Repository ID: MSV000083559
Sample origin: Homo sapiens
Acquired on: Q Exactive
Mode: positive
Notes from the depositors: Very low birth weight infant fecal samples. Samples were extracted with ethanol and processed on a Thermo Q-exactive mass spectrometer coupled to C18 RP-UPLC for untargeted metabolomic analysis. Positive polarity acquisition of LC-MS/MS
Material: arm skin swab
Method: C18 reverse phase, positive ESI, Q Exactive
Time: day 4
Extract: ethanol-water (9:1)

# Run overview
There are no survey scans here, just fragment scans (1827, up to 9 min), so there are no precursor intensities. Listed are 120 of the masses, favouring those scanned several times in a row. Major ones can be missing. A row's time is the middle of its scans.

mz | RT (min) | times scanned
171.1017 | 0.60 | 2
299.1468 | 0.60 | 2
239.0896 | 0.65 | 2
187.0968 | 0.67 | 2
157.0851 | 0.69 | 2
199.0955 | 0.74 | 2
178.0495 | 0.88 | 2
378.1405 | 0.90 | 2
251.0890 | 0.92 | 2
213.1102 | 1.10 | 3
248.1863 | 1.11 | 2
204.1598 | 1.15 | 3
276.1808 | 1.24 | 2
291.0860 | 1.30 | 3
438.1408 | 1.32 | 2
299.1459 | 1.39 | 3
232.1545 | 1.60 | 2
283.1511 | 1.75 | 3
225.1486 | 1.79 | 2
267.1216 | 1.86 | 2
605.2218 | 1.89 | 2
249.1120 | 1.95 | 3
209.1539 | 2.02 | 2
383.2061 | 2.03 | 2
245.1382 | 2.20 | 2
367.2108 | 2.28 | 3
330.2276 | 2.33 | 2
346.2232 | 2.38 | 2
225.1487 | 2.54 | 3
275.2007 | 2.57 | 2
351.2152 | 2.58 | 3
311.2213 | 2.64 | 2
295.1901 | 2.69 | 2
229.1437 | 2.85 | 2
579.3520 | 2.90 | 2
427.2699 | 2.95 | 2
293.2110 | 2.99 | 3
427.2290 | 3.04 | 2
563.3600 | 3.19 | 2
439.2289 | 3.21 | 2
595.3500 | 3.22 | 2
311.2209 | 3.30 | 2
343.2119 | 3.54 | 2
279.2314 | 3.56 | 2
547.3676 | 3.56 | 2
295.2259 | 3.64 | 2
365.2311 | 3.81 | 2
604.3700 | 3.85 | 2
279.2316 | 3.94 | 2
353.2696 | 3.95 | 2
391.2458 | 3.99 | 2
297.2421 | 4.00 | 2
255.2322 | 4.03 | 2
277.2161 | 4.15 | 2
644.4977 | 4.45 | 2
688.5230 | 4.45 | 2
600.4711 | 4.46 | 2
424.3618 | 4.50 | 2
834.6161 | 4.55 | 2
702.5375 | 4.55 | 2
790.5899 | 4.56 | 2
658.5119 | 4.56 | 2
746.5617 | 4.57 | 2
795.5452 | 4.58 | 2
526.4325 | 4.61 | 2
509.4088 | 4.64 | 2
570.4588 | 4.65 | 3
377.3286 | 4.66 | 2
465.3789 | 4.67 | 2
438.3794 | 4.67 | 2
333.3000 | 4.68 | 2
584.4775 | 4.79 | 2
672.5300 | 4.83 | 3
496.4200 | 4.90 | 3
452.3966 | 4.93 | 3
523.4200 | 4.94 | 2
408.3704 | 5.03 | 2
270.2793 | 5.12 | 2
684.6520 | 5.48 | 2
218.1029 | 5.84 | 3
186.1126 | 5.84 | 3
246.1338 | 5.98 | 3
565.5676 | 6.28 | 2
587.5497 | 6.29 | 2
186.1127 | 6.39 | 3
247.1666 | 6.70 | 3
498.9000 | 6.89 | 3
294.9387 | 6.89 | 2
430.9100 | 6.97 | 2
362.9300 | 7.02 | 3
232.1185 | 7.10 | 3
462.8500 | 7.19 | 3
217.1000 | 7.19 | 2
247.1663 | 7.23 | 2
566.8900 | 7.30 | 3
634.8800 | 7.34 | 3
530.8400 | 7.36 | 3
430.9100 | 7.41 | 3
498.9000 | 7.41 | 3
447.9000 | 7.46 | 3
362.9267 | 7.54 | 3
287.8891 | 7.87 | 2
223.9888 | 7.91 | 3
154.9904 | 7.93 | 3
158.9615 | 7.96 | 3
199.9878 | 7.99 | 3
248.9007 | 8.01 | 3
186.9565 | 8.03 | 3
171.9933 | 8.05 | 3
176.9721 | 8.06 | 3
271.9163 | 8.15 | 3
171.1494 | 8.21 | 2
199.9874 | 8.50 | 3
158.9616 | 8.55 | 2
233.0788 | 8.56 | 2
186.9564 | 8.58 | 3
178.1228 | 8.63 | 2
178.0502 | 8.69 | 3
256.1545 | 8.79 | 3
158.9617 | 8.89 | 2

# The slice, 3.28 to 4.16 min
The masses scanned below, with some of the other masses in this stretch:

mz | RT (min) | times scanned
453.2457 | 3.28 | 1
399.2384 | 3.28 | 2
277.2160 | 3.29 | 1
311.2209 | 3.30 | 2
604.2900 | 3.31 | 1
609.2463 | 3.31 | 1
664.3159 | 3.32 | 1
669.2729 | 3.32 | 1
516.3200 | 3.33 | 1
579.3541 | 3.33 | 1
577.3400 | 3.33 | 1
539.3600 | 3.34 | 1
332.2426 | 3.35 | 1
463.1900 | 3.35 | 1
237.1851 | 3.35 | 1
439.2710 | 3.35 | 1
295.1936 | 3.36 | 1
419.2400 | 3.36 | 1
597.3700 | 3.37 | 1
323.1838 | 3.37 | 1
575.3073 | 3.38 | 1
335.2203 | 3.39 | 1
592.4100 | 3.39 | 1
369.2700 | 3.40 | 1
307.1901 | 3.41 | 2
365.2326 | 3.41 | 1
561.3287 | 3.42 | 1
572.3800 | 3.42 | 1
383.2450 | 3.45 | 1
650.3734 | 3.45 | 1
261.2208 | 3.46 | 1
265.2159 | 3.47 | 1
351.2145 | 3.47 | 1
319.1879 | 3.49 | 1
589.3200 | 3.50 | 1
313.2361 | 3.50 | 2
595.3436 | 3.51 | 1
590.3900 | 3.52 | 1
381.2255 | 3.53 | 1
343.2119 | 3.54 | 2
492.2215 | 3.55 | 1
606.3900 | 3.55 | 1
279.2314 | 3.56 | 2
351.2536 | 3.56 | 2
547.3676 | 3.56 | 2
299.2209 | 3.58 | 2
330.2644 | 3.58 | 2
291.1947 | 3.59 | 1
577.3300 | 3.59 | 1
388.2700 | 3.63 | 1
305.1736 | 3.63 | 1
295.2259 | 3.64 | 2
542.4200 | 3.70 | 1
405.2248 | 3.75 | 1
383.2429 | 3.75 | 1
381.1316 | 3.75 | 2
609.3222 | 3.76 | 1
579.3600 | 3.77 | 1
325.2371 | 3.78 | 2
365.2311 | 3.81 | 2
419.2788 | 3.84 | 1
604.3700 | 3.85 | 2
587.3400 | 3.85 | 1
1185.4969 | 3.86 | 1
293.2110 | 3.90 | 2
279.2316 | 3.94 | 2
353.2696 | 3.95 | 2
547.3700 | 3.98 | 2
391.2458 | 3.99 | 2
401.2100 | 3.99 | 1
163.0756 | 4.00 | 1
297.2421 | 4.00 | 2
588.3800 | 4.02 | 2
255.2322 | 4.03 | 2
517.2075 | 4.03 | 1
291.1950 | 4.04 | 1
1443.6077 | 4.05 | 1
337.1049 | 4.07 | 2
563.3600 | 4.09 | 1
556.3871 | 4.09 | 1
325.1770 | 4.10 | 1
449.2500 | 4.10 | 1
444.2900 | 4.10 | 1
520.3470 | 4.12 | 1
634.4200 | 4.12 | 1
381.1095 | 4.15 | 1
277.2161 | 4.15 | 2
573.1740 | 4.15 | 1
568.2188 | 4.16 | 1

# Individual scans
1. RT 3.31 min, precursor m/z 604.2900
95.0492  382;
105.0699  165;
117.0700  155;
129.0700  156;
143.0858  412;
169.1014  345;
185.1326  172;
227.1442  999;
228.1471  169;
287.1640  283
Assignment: By mass alone: 169.1014 C13H13+, 143.0858 C11H11+, 129.0700 C10H9+, 117.0700 C9H9+, 105.0699 C8H9+. Formula candidates: C35H42NO8+, score 0.13. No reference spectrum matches.

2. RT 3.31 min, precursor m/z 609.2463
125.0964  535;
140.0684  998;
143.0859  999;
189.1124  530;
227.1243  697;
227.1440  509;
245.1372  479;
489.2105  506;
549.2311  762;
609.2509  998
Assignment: Best ion formula, uncertain: C28H42NaO13+. (p = 0.51).
Peak formulas, by exact mass:
  609.2509 C28H42NaO13+ (precursor)
  549.2311 C26H38NaO11+ loss of C2H4O2
  227.1440 C16H19O+
  227.1243 C10H20NaO4+
  189.1124 C9H17O4+
  143.0859 C11H11+
  125.0964 C8H13O+

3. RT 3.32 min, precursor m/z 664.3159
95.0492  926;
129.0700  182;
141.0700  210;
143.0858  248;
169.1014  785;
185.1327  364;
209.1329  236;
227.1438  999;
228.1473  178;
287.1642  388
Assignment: Ion C30H50NO15+, likely [M+NH4]+ of C30H46O15; structure open. This scan alone may not settle the call. (p = 0.83).
Peak formulas, by exact mass:
  287.1642 C18H23O3+
  227.1438 C16H19O+
  209.1329 C16H17+
  185.1327 C14H17+
  169.1014 C13H13+
  143.0858 C11H11+
  141.0700 C11H9+
  129.0700 C10H9+
  95.0492 C6H7O+

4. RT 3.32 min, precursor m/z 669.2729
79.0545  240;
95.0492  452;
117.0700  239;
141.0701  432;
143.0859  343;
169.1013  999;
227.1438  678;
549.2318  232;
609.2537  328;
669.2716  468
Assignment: Appears at about the same time as scan 3, and together they fit one molecule, C30H46O15, as [M+NH4]+ there and [M+Na]+ here. From this scan alone: Precursor loses C2H4O2 to 609.2537. By mass alone: 169.1013 C13H13+, 143.0859 C11H11+, 141.0701 C11H9+, 117.0700 C9H9+, 79.0545 C6H7+. Formula candidates: C32H45O15+, score 0.20; C27H45N2O17+, score 0.12. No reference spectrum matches.

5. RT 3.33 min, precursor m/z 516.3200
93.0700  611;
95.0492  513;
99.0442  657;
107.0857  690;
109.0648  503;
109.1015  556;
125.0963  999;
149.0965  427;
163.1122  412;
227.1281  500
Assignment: Best ion formula, uncertain: C26H46NO9+. (p = 0.51).
Possible structures for C26H42O9 [M+NH4]+ (probability):
  Pseudomonic acid D, CC(=CC(=O)OCCCCC=CCCC(=O)O)CC1OCC(CC2OC2C(C)C(C)O)C(O)C1O: 0.43
  other: 0.57
Peak formulas, by exact mass:
  227.1281 C12H19O4+
  163.1122 C11H15O+
  149.0965 C10H13O+
  125.0963 C8H13O+
  109.1015 C8H13+
  109.0648 C7H9O+
  107.0857 C8H11+
  99.0442 C5H7O2+
  95.0492 C6H7O+
  93.0700 C7H9+

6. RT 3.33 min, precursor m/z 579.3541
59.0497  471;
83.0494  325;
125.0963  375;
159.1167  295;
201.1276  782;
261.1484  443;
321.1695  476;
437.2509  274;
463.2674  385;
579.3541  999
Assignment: By mass alone: 159.1167 C12H15+, 59.0497 C3H7O+. Formula candidates: C32H51O9+, score 0.31. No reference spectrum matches.

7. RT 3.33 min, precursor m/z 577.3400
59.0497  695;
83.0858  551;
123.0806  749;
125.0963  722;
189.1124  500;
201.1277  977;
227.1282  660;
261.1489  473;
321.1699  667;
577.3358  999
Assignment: By mass alone: 83.0858 C6H11+, 59.0497 C3H7O+. Formula candidates: C32H49O9+, score 0.15. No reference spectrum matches.

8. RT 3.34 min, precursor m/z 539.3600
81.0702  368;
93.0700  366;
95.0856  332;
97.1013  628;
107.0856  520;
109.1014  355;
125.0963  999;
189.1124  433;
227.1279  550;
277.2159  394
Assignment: Best ion formula, uncertain: C30H51O8+. (p = 0.88).
Peak formulas, by exact mass:
  277.2159 C18H29O2+
  227.1279 C12H19O4+
  189.1124 C9H17O4+
  125.0963 C8H13O+
  109.1014 C8H13+
  107.0856 C8H11+
  97.1013 C7H13+
  95.0856 C7H11+
  93.0700 C7H9+
  81.0702 C6H9+

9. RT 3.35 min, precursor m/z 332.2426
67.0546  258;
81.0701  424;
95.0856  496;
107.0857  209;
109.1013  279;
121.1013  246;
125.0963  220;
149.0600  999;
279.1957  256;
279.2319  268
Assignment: Best ion formula, uncertain: C17H34NO5+. This ion alone may not settle the call. (p = 0.82).
Peak formulas, by exact mass:
  279.1957 C17H27O3+ loss of 2 H2O + NH3
  149.0600 C9H9O2+
  125.0963 C8H13O+
  121.1013 C9H13+
  109.1013 C8H13+
  107.0857 C8H11+
  95.0856 C7H11+
  81.0701 C6H9+
  67.0546 C5H7+

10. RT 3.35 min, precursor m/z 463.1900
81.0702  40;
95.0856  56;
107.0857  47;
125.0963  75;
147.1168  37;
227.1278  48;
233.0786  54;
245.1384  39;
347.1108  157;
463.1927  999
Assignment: By mass alone: 147.1168 C11H15+, 107.0857 C8H11+, 95.0856 C7H11+, 81.0702 C6H9+. Formula candidates: C19H31N2O11+, score 0.15. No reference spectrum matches.

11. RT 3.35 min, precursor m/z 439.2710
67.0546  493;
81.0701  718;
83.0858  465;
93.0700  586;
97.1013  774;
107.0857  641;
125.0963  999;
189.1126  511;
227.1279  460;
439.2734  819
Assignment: Best ion formula, uncertain: C24H39O7+. (p = 0.74).
Peak formulas, by exact mass:
  439.2734 C24H39O7+ (precursor)
  227.1279 C12H19O4+
  189.1126 C9H17O4+
  125.0963 C8H13O+
  107.0857 C8H11+
  97.1013 C7H13+
  93.0700 C7H9+
  83.0858 C6H11+
  81.0701 C6H9+
  67.0546 C5H7+

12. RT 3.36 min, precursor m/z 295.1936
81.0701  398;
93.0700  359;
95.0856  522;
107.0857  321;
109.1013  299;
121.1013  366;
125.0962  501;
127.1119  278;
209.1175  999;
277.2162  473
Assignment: By mass alone: 121.1013 C9H13+, 109.1013 C8H13+, 107.0857 C8H11+, 95.0856 C7H11+, 93.0700 C7H9+, 81.0701 C6H9+. No confident formula. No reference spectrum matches.

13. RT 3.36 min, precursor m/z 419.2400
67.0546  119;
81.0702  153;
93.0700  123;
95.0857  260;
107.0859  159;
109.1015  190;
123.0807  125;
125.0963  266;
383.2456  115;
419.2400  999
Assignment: Ion C22H36NaO6+, likely [M+Na]+ of C22H36O6; structure open. This scan alone may not settle the call. (p = 0.72).
Peak formulas, by exact mass:
  419.2400 C22H36NaO6+ (precursor)
  383.2456 C21H35O6+ loss of CHNa
  125.0963 C8H13O+
  109.1015 C8H13+
  107.0859 C8H11+
  95.0857 C7H11+
  93.0700 C7H9+
  81.0702 C6H9+
  67.0546 C5H7+

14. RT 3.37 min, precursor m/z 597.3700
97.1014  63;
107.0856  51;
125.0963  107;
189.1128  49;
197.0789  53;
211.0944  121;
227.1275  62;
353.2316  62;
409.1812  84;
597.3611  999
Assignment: By mass alone: 107.0856 C8H11+, 97.1014 C7H13+. No confident formula. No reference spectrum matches.

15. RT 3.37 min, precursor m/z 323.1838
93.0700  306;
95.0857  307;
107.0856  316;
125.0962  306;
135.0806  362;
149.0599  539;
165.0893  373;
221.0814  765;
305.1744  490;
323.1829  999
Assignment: Precursor loses H2O to 305.1744. Formula candidates: C18H27O5+, score 0.62. The first would be C18H26O5 as [M+H]+. If C18H27O5+: assigned product ions: 305.1744 C18H25O4+, 221.0814 C12H13O4+, 149.0599 C9H9O2+, 135.0806 C9H11O+, 125.0962 C8H13O+, 107.0856 C8H11+, 95.0857 C7H11+, 93.0700 C7H9+. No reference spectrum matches.

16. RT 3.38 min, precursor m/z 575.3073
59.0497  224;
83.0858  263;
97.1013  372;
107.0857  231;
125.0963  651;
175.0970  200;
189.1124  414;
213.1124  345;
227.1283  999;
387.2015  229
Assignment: Best ion formula, uncertain: C28H47O12+.
Peak formulas, by exact mass:
  387.2015 C19H31O8+
  227.1283 C12H19O4+
  213.1124 C11H17O4+
  189.1124 C9H17O4+
  175.0970 C8H15O4+
  125.0963 C8H13O+
  107.0857 C8H11+
  97.1013 C7H13+
  83.0858 C6H11+
  59.0497 C3H7O+

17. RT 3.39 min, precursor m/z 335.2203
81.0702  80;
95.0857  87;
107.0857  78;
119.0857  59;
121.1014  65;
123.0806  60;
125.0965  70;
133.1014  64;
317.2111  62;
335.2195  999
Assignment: Best ion formula, uncertain: C18H32NaO4+. (p = 0.56).
Peak formulas, by exact mass:
  335.2195 C18H32NaO4+ (precursor)
  317.2111 C18H30NaO3+ loss of H2O
  133.1014 C10H13+
  125.0965 C8H13O+
  121.1014 C9H13+
  119.0857 C9H11+
  107.0857 C8H11+
  95.0857 C7H11+
  81.0702 C6H9+

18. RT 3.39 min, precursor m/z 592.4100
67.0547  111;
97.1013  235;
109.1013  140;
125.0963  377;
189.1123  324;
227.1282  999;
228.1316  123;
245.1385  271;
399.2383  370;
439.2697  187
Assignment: By mass alone: 109.1013 C8H13+, 97.1013 C7H13+, 67.0547 C5H7+. No confident formula. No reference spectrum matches.

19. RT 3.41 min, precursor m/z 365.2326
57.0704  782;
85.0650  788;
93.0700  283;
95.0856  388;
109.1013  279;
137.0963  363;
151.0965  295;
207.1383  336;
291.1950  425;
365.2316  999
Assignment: The ion is C21H33O5+. This scan alone may not settle the call. (p = 0.96).
Peak formulas, by exact mass:
  365.2316 C21H33O5+ (precursor)
  291.1950 C18H27O3+ loss of C3H6O2
  207.1383 C13H19O2+
  151.0965 C6H15O4+
  137.0963 C9H13O+
  109.1013 C8H13+
  95.0856 C7H11+
  93.0700 C7H9+
  85.0650 C5H9O+
  57.0704 C4H9+

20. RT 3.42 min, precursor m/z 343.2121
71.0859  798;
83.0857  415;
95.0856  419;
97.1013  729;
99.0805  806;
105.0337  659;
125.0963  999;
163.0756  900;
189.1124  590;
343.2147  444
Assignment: Best ion formula, uncertain: C18H31O6+. This scan alone may not settle the call. (p = 0.83).
Peak formulas, by exact mass:
  343.2147 C18H31O6+ (precursor)
  189.1124 C9H17O4+
  163.0756 C10H11O2+
  125.0963 C8H13O+
  105.0337 C7H5O+
  99.0805 C6H11O+
  97.1013 C7H13+
  95.0856 C7H11+
  83.0857 C6H11+
  71.0859 C5H11+

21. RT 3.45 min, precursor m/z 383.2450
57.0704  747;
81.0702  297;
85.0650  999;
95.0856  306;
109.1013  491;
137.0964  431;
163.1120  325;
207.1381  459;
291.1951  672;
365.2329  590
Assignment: Tentatively the lipid MG 18:4;O2 (C21H34O6, [M+H]+). (p = 0.56).
Peak formulas, by exact mass:
  365.2329 C21H33O5+ loss of H2O
  291.1951 C18H27O3+ loss of C3H8O3
  207.1381 C13H19O2+
  163.1120 C11H15O+
  137.0964 C9H13O+
  109.1013 C8H13+
  95.0856 C7H11+
  85.0650 C5H9O+
  81.0702 C6H9+
  57.0704 C4H9+

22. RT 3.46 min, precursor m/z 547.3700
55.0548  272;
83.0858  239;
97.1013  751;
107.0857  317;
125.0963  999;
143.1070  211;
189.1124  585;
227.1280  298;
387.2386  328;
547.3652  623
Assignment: By mass alone: 107.0857 C8H11+, 97.1013 C7H13+, 83.0858 C6H11+, 55.0548 C4H7+. No confident formula. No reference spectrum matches.

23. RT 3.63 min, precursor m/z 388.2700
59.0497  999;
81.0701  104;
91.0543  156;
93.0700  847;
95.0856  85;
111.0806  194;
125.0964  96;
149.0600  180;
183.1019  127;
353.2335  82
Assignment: Ion C20H38NO6+, likely [M+NH4]+ of C20H34O6; structure open. (p = 0.87).
Peak formulas, by exact mass:
  353.2335 C20H33O5+ loss of H2O + NH3
  183.1019 C10H15O3+
  149.0600 C9H9O2+
  125.0964 C8H13O+
  111.0806 C7H11O+
  95.0856 C7H11+
  93.0700 C7H9+
  91.0543 C7H7+
  81.0701 C6H9+
  59.0497 C3H7O+

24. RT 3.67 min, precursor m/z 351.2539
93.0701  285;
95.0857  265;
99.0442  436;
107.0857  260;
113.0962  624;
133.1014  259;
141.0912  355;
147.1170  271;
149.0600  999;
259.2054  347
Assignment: Ion C21H35O4+, likely [M+H]+ of C21H34O4; structure open. (p = 0.89).
Peak formulas, by exact mass:
  259.2054 C18H27O+ loss of C3H8O3
  149.0600 C9H9O2+
  147.1170 C11H15+
  141.0912 C8H13O2+
  133.1014 C10H13+
  113.0962 C7H13O+
  107.0857 C8H11+
  99.0442 C5H7O2+
  95.0857 C7H11+
  93.0701 C7H9+

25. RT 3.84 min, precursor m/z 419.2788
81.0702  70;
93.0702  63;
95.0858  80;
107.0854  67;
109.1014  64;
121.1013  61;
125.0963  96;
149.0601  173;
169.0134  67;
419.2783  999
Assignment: Best ion formula, uncertain: C25H39O5+. (p = 0.77).
Peak formulas, by exact mass:
  419.2783 C25H39O5+ (precursor)
  169.0134 C7H5O5+
  149.0601 C9H9O2+
  125.0963 C8H13O+
  121.1013 C9H13+
  109.1014 C8H13+
  107.0854 C8H11+
  95.0858 C7H11+
  93.0702 C7H9+
  81.0702 C6H9+

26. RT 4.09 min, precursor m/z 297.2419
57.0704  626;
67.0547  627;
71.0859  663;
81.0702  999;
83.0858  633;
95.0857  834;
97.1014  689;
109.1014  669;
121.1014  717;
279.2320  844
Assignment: Tentatively the lipid FA 18:2;O (C18H32O3, [M+H]+). (p = 0.53).
Peak formulas, by exact mass:
  279.2320 C18H31O2+ loss of H2O
  121.1014 C9H13+
  109.1014 C8H13+
  97.1014 C7H13+
  95.0857 C7H11+
  83.0858 C6H11+
  81.0702 C6H9+
  71.0859 C5H11+
  67.0547 C5H7+
  57.0704 C4H9+

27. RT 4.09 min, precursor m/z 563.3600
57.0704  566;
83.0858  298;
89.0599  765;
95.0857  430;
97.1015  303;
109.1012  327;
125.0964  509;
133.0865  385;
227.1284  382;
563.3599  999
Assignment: Best ion formula, uncertain: C30H52NaO8+. This scan alone may not settle the call. (p = 0.52).
Peak formulas, by exact mass:
  563.3599 C30H52NaO8+ (precursor)
  227.1284 C12H19O4+
  125.0964 C8H13O+
  109.1012 C8H13+
  97.1015 C7H13+
  95.0857 C7H11+
  83.0858 C6H11+
  57.0704 C4H9+

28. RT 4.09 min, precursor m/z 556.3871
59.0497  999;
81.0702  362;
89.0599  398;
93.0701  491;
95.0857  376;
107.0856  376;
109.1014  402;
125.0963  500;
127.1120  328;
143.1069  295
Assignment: Best ion formula, uncertain: C30H54NO8+. This ion alone may not settle the call. (p = 0.64).
Peak formulas, by exact mass:
  143.1069 C8H15O2+
  127.1120 C8H15O+
  125.0963 C8H13O+
  109.1014 C8H13+
  107.0856 C8H11+
  95.0857 C7H11+
  93.0701 C7H9+
  81.0702 C6H9+
  59.0497 C3H7O+

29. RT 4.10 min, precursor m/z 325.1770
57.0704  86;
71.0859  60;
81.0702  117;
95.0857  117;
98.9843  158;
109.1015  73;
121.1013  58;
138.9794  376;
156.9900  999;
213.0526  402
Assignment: Ion C14H30O6P+, likely [M+H]+ of C14H29O6P; structure open. (p = 0.86).
Peak formulas, by exact mass:
  213.0526 C6H14O6P+
  156.9900 C2H6O6P+
  138.9794 C2H4O5P+
  121.1013 C9H13+
  109.1015 C8H13+
  98.9843 H4O4P+
  95.0857 C7H11+
  81.0702 C6H9+
  71.0859 C5H11+
  57.0704 C4H9+

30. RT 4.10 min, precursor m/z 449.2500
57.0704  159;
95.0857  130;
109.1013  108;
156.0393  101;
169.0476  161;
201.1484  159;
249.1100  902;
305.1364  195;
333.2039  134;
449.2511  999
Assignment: By mass alone: 109.1013 C8H13+, 95.0857 C7H11+, 57.0704 C4H9+. No confident formula. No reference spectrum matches.

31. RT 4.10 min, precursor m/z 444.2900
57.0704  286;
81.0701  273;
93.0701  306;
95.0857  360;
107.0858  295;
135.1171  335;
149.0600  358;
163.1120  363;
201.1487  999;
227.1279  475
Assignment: By mass alone: 135.1171 C10H15+, 107.0858 C8H11+, 95.0857 C7H11+, 93.0701 C7H9+, 81.0701 C6H9+, 57.0704 C4H9+. Formula candidates: C22H42N3O4S+, score 0.11. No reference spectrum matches.

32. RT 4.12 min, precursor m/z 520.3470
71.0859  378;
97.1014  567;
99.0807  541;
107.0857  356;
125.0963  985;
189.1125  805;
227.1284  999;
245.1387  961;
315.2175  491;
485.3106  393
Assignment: Ion C26H50NO9+, likely [M+NH4]+ of C26H46O9; structure open. (p = 0.78).
Peak formulas, by exact mass:
  485.3106 C26H45O8+ loss of H2O + NH3
  315.2175 C17H31O5+
  245.1387 C12H21O5+
  227.1284 C12H19O4+
  189.1125 C9H17O4+
  125.0963 C8H13O+
  107.0857 C8H11+
  99.0807 C6H11O+
  97.1014 C7H13+
  71.0859 C5H11+

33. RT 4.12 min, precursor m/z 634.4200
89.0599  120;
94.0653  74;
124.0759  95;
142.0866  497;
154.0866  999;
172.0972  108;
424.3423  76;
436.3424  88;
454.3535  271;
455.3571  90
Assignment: By mass alone: 94.0653 C6H8N+, 89.0599 C4H9O2+. No confident formula. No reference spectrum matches.

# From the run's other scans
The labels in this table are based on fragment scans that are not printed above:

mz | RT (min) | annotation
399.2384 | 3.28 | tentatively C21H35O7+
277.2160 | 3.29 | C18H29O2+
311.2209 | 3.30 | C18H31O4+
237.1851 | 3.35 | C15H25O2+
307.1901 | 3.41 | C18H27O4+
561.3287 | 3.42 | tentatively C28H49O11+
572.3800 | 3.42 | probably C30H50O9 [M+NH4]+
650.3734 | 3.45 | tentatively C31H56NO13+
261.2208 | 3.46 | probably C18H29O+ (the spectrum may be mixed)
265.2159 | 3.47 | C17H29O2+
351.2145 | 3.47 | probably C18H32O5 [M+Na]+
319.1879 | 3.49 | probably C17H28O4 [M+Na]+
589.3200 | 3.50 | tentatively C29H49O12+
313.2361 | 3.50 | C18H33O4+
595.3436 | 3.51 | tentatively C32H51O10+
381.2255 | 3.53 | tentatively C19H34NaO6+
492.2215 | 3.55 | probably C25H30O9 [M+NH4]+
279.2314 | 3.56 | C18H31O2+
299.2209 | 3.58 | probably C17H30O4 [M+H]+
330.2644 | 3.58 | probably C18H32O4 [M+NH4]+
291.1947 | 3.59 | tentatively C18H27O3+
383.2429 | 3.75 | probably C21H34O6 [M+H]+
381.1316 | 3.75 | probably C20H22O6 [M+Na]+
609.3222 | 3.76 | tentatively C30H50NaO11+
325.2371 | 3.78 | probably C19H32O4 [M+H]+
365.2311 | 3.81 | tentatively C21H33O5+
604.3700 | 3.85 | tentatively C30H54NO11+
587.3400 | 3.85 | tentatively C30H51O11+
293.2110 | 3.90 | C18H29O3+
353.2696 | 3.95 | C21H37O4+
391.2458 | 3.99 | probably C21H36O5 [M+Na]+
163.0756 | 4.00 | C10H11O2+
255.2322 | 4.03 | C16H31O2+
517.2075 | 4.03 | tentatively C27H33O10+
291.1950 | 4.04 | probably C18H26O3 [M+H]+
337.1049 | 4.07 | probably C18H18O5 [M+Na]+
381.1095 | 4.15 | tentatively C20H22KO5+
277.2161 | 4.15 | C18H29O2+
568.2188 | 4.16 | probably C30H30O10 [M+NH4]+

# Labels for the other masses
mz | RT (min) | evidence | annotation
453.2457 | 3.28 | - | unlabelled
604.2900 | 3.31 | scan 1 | unlabelled
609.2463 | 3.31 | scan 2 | tentatively C28H42NaO13+
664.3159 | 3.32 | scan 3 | probably C30H46O15 [M+NH4]+
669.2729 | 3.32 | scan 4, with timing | probably [M+Na]+ of the molecule that gives 664.3159 (C30H46O15)
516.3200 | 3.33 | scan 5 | tentatively C26H46NO9+
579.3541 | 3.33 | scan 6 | unlabelled
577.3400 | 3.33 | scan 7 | unlabelled
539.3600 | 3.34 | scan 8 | tentatively C30H51O8+
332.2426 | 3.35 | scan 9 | tentatively C17H34NO5+
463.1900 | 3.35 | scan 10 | unlabelled
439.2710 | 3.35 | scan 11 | tentatively C24H39O7+
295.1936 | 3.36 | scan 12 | unlabelled
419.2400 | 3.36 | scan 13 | probably C22H36O6 [M+Na]+
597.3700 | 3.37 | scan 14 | unlabelled
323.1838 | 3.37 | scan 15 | unlabelled
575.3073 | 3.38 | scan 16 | tentatively C28H47O12+
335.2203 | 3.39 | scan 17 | tentatively C18H32NaO4+
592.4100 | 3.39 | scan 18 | unlabelled
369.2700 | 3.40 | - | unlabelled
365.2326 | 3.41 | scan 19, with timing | probably [M+H-H2O]+ of the molecule that gives 383.2450 (tentatively MG 18:4;O2)
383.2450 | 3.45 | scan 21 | tentatively MG 18:4;O2, C21H34O6 [M+H]+
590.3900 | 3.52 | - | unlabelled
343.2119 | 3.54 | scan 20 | tentatively C18H31O6+
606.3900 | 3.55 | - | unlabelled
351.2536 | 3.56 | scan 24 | probably C21H34O4 [M+H]+
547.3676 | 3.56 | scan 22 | unlabelled
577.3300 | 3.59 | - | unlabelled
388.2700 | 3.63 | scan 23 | probably C20H34O6 [M+NH4]+
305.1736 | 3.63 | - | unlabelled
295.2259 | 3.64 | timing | probably [M+H-H2O]+ of the molecule that gives 330.2644 (C18H32O4)
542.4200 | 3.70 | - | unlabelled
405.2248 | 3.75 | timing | probably [M+Na]+ of the molecule that gives 383.2429 (C21H34O6)
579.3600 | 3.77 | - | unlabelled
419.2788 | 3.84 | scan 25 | tentatively C25H39O5+
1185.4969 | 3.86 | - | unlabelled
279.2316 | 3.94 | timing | probably [M+H-H2O]+ of the molecule that gives 297.2421 (tentatively FA 18:2;O)
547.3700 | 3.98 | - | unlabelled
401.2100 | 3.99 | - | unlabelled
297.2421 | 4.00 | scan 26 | tentatively FA 18:2;O, C18H32O3 [M+H]+
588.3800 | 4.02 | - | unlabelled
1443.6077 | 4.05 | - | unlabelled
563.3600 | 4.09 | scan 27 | tentatively C30H52NaO8+
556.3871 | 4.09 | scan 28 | tentatively C30H54NO8+
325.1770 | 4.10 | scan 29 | probably C14H29O6P [M+H]+
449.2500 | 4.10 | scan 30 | unlabelled
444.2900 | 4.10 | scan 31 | unlabelled
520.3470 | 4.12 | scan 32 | probably C26H46O9 [M+NH4]+
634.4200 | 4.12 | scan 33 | unlabelled
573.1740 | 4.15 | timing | probably [M+Na]+ of the molecule that gives 568.2188 (C30H30O10)

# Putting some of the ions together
- At 3.32 min, 2 masses probably come from one molecule, C30H46O15: 664.3159 [M+NH4]+ and 669.2729 [M+Na]+.
- At 3.45 min, 2 masses probably come from one molecule, tentatively MG 18:4;O2 (C21H34O6): 383.2450 [M+H]+ and 365.2326 [M+H-H2O]+.
- At 3.58 min, 2 masses probably come from one molecule, C18H32O4: 330.2644 [M+NH4]+ and 295.2259 [M+H-H2O]+.
- At 3.75 min, 2 masses probably come from one molecule, C21H34O6: 383.2429 [M+H]+ and 405.2248 [M+Na]+.
- At 4.00 min, 2 masses probably come from one molecule, tentatively FA 18:2;O (C18H32O3): 297.2421 [M+H]+ and 279.2316 [M+H-H2O]+.
- At 4.16 min, 2 masses probably come from one molecule, C30H30O10: 568.2188 [M+NH4]+ and 573.1740 [M+Na]+.